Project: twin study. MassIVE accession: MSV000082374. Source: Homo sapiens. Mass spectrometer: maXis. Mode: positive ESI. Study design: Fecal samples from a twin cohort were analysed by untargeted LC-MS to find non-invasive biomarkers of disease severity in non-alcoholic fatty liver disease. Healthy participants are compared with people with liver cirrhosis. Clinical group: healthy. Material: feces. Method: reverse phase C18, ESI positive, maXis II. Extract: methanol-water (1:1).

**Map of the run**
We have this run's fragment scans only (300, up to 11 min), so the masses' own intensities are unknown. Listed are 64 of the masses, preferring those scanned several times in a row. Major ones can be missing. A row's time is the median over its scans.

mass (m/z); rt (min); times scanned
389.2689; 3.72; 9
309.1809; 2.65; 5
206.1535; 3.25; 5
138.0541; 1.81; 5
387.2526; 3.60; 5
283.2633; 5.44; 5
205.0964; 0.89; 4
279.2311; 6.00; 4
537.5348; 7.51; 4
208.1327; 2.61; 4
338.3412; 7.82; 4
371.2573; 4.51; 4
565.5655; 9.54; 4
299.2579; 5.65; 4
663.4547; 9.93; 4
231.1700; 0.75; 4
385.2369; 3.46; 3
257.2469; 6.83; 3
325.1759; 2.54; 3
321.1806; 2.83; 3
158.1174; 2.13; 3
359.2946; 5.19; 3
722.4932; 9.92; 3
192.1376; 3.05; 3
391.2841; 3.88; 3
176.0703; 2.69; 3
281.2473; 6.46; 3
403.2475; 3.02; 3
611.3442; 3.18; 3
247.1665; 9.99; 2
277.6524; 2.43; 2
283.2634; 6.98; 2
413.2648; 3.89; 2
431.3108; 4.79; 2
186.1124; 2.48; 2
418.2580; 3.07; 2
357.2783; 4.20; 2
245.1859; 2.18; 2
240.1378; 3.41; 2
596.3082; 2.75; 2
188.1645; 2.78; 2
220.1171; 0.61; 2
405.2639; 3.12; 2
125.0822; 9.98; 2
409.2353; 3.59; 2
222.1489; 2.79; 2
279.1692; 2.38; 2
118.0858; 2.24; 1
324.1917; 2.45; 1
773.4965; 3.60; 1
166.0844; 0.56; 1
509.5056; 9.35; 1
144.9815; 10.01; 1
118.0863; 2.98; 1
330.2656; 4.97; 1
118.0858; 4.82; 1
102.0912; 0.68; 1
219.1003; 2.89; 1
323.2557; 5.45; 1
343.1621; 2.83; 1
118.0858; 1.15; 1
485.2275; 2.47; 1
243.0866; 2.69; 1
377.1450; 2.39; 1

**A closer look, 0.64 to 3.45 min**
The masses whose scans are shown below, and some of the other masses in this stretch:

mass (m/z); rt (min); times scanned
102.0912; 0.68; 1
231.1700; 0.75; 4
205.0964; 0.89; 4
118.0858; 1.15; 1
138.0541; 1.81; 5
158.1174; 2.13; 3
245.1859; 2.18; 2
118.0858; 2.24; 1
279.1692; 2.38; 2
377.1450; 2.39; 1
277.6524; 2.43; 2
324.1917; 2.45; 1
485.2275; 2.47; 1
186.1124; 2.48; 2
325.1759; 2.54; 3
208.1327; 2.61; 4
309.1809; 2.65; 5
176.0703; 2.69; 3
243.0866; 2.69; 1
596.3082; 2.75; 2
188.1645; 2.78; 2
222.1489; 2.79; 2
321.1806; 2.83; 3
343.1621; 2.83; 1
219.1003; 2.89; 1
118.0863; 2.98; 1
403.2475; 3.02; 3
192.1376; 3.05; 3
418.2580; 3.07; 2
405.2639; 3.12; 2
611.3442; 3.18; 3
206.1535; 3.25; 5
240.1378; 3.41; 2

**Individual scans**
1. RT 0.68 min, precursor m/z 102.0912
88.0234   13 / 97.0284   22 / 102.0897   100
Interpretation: Best ion formula, uncertain: C5H12NO+.

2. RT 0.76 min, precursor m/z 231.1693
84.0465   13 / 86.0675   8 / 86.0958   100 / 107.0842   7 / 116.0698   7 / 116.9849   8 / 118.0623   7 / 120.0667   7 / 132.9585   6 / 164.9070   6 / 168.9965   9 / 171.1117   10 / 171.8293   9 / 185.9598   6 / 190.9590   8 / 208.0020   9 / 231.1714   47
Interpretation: Likely formula C11H22N2O3 ([M+H]+, ion C11H23N2O3+). Likely class: Carboxylic acids and derivatives. This scan alone may not settle the call.
Peaks: 231.1714 precursor; 171.1117 C8H15N2O2+ (C3H8O lost); 116.0698 C5H10NO2+ (C6H13NO lost); 107.0842 C8H11+; 86.0958 C5H12N+ (C6H11NO3 lost)

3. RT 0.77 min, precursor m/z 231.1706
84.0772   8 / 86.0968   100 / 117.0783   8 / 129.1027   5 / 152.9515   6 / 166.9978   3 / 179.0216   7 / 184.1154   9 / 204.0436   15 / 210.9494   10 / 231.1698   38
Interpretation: Likely formula C11H22N2O3 ([M+H]+, ion C11H23N2O3+). Likely class: Carboxylic acids and derivatives. This scan alone may not settle the call.
Peaks: 231.1698 precursor; 129.1027 C6H13N2O+ (C5H10O2 lost); 86.0968 C5H12N+ (C6H11NO3 lost)

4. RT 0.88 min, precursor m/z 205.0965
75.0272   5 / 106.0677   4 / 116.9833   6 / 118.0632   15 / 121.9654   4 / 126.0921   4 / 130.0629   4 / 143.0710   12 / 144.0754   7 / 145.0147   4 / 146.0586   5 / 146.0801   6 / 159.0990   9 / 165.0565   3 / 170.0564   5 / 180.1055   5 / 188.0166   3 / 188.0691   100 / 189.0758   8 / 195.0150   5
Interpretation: [M+H]+ of C11H12N2O2, probably Tryptophan, NC(Cc1c[nH]c2ccccc12)C(=O)O. Likely class: Indoles and derivatives. This scan alone may not settle the call.
Structure candidates for C11H12N2O2 [M+H]+, most likely first: Tryptophan, NC(Cc1c[nH]c2ccccc12)C(=O)O, p=0.87; not listed, p=0.13
Peaks: 188.0691 C11H10NO2+ (NH3 lost); 146.0586 C9H8NO+ (C2H5NO lost)

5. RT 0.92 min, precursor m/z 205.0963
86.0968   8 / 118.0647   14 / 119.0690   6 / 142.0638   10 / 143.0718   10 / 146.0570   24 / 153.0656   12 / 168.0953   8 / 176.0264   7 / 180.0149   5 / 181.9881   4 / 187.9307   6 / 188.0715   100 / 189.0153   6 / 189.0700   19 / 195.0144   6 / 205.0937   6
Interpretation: Composition C11H13N2O2+; not identified further.

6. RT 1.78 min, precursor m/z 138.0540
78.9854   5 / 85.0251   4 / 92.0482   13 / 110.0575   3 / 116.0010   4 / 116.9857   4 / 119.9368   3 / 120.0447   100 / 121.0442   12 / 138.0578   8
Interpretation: Composition C7H8NO2+; not identified further. This scan alone may not settle the call.
Peaks: 120.0447 C7H6NO+ (H2O lost); 92.0482 C6H6N+ (CH2O2 lost)

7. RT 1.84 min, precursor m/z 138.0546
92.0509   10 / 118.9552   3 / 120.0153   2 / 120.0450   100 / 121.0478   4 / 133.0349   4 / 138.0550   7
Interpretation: Composition C7H8NO2+; not identified further. This scan alone may not settle the call.
Peaks: 138.0550 precursor; 120.0450 C7H6NO+ (H2O lost)

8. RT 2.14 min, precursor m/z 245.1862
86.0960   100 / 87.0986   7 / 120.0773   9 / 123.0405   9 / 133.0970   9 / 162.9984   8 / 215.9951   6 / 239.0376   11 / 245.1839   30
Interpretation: [M+H]+ of C12H24N2O3; probably H-Ile-Leu-OH, CCC(C)C(N)C(=O)NC(CC(C)C)C(=O)O or a near isomer. Likely class: Carboxylic acids and derivatives.
Peaks: 245.1839 precursor; 133.0970 C5H13N2O2+ (C7H12O lost); 86.0960 C5H12N+ (C7H13NO3 lost)

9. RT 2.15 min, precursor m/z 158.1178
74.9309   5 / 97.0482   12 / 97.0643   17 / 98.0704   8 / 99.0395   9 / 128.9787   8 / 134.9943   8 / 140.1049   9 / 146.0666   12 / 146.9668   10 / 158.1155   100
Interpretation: Composition C8H16NO2+; not identified further.

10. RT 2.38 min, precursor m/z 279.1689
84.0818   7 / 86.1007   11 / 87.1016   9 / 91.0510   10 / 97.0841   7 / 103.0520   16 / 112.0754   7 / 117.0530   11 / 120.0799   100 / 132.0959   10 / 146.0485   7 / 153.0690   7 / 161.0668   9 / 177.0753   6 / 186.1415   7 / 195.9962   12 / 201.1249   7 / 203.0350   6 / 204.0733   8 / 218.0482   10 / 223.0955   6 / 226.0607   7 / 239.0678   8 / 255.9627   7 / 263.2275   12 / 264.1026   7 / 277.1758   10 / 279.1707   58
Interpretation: Best ion formula, uncertain: C15H23N2O3+. Likely class: Carboxylic acids and derivatives.
Peaks: 279.1707 precursor; 153.0690 C12H9+; 120.0799 C8H10N+ (C7H13NO3 lost); 112.0754 C6H10NO+ (C9H13NO2 lost)

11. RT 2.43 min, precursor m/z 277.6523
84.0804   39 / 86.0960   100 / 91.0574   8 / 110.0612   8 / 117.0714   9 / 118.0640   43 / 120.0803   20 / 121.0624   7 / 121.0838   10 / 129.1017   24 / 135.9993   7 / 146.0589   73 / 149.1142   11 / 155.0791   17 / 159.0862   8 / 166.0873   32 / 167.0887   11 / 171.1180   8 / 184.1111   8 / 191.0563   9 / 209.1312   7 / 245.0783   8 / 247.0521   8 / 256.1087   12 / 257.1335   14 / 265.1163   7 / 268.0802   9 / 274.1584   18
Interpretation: Formula: undetermined. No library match.

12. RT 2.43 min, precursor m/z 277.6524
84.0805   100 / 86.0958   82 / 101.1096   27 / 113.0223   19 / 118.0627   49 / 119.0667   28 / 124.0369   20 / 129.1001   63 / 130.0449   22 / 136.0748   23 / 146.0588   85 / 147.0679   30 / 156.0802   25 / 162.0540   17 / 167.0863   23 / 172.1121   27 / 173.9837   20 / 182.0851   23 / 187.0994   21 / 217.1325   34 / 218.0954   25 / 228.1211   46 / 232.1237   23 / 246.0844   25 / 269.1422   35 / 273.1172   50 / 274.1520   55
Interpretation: Formula: undetermined. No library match.

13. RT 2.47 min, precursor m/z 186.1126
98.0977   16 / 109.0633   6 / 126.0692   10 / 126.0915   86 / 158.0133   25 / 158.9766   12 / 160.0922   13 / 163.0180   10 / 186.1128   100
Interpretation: Likely formula C9H15NO3 ([M+H]+, ion C9H16NO3+).
Peaks: 186.1128 precursor; 126.0915 C7H12NO+ (C2H4O2 lost)

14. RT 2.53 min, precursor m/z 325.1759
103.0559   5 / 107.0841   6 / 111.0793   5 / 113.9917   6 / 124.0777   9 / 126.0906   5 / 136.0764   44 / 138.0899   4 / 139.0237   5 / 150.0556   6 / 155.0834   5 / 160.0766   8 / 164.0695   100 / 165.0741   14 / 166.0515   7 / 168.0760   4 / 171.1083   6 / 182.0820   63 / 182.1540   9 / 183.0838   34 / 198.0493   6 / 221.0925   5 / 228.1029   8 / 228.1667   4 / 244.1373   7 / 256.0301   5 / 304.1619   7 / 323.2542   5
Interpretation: Best ion formula, uncertain: C16H25N2O5+. This scan alone may not settle the call.

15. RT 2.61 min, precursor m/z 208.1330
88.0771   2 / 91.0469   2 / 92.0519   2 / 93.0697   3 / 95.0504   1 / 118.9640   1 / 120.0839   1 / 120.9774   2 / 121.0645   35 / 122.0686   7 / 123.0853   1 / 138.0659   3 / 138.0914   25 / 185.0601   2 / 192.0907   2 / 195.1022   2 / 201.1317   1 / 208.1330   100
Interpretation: Composition C12H18NO2+; not identified further. This scan alone may not settle the call.
Peaks: 208.1330 precursor; 138.0914 C8H12NO+ (C4H6O lost); 121.0645 C8H9O+ (C4H9NO lost); 93.0697 C7H9+ (C5H9NO2 lost)

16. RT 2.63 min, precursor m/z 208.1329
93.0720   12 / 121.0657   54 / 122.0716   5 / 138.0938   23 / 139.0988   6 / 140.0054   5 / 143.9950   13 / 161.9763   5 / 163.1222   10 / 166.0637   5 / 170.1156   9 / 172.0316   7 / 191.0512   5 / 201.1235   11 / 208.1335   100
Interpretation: Composition C12H18NO2+; not identified further. This scan alone may not settle the call.

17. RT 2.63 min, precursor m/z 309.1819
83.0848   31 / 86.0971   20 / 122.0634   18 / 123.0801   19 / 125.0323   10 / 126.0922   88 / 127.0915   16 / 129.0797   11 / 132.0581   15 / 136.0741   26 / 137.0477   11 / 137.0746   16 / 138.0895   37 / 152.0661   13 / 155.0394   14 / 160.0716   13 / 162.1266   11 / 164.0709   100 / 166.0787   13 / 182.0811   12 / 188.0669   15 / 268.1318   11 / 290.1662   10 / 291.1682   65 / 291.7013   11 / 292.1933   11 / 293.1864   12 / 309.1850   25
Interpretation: Composition C16H25N2O4+; not identified further. This scan alone may not settle the call.

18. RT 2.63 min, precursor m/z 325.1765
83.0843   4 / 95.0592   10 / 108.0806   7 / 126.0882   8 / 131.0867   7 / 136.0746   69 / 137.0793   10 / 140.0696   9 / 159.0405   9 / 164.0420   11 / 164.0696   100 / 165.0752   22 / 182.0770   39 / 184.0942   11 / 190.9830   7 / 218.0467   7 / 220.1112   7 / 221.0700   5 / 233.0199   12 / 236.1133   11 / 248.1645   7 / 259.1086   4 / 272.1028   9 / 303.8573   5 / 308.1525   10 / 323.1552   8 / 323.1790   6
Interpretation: Best ion formula, uncertain: C16H25N2O5+. This scan alone may not settle the call.
Peaks: 248.1645 C15H22NO2+ (CH3NO3 lost); 236.1133 C12H16N2O3+•; 164.0696 C9H10NO2+ (C7H15NO3 lost); 140.0696 C7H10NO2+ (C9H15NO3 lost); 136.0746 C8H10NO+ (C8H15NO4 lost); 108.0806 C7H10N+; 95.0592 C5H7N2+

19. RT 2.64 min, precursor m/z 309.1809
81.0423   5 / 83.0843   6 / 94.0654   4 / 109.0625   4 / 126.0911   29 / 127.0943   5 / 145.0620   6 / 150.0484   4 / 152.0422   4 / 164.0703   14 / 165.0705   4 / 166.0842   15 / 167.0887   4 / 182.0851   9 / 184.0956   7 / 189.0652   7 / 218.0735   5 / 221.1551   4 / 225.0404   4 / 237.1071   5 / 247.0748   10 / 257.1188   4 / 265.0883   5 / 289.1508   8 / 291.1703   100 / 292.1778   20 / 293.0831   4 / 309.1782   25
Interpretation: Likely formula C16H24N2O4 ([M+H]+, ion C16H25N2O4+). This scan alone may not settle the call.
Peaks: 309.1782 precursor; 292.1778 C16H24N2O3+•; 291.1703 C16H23N2O3+ (H2O lost); 184.0956 C9H14NO3+ (C7H11NO lost); 164.0703 C9H10NO2+ (C7H15NO2 lost); 126.0911 C7H12NO+ (C9H13NO3 lost); 83.0843 C6H11+

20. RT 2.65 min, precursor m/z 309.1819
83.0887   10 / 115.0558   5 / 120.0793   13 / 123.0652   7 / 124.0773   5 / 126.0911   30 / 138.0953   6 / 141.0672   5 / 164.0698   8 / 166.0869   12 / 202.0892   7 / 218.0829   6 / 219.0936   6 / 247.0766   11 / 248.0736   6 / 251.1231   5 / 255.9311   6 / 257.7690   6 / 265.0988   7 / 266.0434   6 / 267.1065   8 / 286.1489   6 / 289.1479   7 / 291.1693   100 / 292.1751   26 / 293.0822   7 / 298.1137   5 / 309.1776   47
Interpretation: Likely formula C16H24N2O4 ([M+H]+, ion C16H25N2O4+). This scan alone may not settle the call.
Peaks: 309.1776 precursor; 291.1693 C16H23N2O3+ (H2O lost); 164.0698 C9H10NO2+ (C7H15NO2 lost); 126.0911 C7H12NO+ (C9H13NO3 lost); 123.0652 C4H11O4+ (C12H14N2 lost); 120.0793 C8H10N+ (C8H15NO4 lost)

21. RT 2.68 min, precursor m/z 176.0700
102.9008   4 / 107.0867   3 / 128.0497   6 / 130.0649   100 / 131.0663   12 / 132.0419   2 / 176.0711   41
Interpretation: [M+H]+ of C10H9NO2, probably Indole-3-acetic acid, O=C(O)Cc1c[nH]c2ccccc12. Likely class: Indoles and derivatives.
Structure candidates for C10H9NO2 [M+H]+, most likely first: Indole-3-acetic acid, O=C(O)Cc1c[nH]c2ccccc12, p=0.76; not listed, p=0.24
Peaks: 176.0711 precursor; 130.0649 C9H8N+ indolylmethyl (quinolinium); 128.0497 C9H6N+ (CH4O2 lost)

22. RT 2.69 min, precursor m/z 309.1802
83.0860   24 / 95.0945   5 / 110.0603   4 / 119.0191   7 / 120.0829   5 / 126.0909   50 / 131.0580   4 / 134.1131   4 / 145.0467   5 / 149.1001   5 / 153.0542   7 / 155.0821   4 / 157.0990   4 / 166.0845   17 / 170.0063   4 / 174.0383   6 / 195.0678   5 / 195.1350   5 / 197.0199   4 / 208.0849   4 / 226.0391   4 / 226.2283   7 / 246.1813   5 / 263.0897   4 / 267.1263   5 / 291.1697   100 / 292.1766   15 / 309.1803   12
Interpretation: Best ion formula, uncertain: C16H25N2O4+.
Peaks: 309.1803 precursor; 292.1766 C16H24N2O3+•; 291.1697 C16H23N2O3+ (H2O lost); 153.0542 C8H9O3+ (C8H16N2O lost); 126.0909 C7H12NO+ (C9H13NO3 lost); 110.0603 C6H8NO+ (C10H17NO3 lost); 83.0860 C6H11+

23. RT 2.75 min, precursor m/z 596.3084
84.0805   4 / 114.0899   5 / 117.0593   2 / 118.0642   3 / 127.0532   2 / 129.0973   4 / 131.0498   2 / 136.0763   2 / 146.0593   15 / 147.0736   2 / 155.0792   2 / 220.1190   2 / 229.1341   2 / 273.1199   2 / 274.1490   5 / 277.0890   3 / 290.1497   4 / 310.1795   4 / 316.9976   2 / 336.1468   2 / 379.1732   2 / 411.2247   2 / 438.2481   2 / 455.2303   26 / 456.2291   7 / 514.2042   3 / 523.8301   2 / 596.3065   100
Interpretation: Low-mass fragments fit 127.0532 C10H7+, 118.0642 C8H8N+, 84.0805 C5H10N+. Formula: undetermined. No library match.

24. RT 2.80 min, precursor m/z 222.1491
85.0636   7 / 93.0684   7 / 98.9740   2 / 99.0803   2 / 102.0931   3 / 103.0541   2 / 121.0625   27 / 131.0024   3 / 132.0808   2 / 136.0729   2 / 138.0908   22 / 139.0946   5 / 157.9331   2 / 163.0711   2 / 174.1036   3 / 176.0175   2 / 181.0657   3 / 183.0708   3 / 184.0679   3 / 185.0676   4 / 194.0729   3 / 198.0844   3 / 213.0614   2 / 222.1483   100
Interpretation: Composition C13H20NO2+; not identified further.

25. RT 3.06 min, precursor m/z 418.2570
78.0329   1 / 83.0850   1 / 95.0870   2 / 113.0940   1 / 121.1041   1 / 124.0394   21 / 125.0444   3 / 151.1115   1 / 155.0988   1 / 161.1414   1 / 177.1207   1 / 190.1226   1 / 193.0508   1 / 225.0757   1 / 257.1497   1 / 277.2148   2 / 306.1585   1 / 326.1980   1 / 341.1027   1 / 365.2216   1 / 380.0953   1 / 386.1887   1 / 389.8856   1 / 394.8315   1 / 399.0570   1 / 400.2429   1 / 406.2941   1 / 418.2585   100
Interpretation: Best ion formula, uncertain: C24H36NO5+.
Peaks: 418.2585 precursor; 277.2148 C18H29O2+ (C6H7NO3 lost); 225.0757 C11H13O5+ (C13H23N lost); 190.1226 C12H16NO+; 151.1115 C10H15O+; 124.0394 C6H6NO2+; 83.0850 C6H11+; 78.0329 C5H4N+

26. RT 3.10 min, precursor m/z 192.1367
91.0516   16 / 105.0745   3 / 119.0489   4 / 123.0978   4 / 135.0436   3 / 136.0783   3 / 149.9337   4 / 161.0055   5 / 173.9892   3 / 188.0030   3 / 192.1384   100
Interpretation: Composition C12H18NO+; not identified further. This scan alone may not settle the call.

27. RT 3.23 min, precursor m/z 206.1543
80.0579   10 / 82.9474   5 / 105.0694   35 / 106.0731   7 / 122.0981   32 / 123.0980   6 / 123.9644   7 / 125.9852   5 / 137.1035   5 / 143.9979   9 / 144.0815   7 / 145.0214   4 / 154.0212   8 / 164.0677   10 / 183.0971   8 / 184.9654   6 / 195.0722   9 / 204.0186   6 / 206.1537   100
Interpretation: Composition C13H20NO+; not identified further. This scan alone may not settle the call.

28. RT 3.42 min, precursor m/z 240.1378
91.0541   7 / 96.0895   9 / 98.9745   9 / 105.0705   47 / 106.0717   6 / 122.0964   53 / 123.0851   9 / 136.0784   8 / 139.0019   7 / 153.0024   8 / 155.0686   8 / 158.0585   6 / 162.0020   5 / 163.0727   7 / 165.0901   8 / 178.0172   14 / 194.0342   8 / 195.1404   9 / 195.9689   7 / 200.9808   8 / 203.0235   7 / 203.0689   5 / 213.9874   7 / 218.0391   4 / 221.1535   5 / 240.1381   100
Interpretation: Likely formula C16H17NO ([M+H]+, ion C16H18NO+).

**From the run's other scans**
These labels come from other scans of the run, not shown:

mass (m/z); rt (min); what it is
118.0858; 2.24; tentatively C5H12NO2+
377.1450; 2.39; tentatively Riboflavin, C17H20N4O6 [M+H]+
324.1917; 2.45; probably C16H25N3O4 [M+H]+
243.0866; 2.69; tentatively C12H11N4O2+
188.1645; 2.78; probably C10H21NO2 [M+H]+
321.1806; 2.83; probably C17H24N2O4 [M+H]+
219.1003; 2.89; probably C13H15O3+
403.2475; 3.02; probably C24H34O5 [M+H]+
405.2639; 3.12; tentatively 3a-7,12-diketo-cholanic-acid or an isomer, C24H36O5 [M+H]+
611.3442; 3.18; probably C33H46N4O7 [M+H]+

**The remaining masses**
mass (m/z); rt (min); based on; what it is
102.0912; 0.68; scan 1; tentatively C5H12NO+
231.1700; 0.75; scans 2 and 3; probably C11H22N2O3 [M+H]+
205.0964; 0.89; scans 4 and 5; likely Tryptophan, C11H12N2O2 [M+H]+
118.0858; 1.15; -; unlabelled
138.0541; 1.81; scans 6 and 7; probably C7H8NO2+
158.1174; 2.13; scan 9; probably C8H16NO2+
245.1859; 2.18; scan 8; likely H-Ile-Leu-OH or an isomer, C12H24N2O3 [M+H]+
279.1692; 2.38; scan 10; tentatively C15H23N2O3+
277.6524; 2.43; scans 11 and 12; unlabelled
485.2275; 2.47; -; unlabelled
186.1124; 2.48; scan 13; probably C9H15NO3 [M+H]+
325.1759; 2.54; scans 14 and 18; tentatively C16H25N2O5+
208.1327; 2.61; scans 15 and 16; probably C12H18NO2+
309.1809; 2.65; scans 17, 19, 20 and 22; probably C16H24N2O4 [M+H]+
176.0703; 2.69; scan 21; likely Indole-3-acetic acid, C10H9NO2 [M+H]+
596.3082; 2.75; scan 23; unlabelled
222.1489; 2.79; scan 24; probably C13H20NO2+
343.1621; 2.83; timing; probably [M+Na]+ of the molecule that gives 321.1806 (C17H24N2O4)
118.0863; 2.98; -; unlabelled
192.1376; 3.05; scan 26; probably C12H18NO+
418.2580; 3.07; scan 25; tentatively C24H36NO5+
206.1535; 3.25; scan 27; probably C13H20NO+
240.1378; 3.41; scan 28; probably C16H17NO [M+H]+

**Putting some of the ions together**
- At 2.83 min, 2 masses probably come from one molecule, C17H24N2O4: 321.1806 [M+H]+ and 343.1621 [M+Na]+.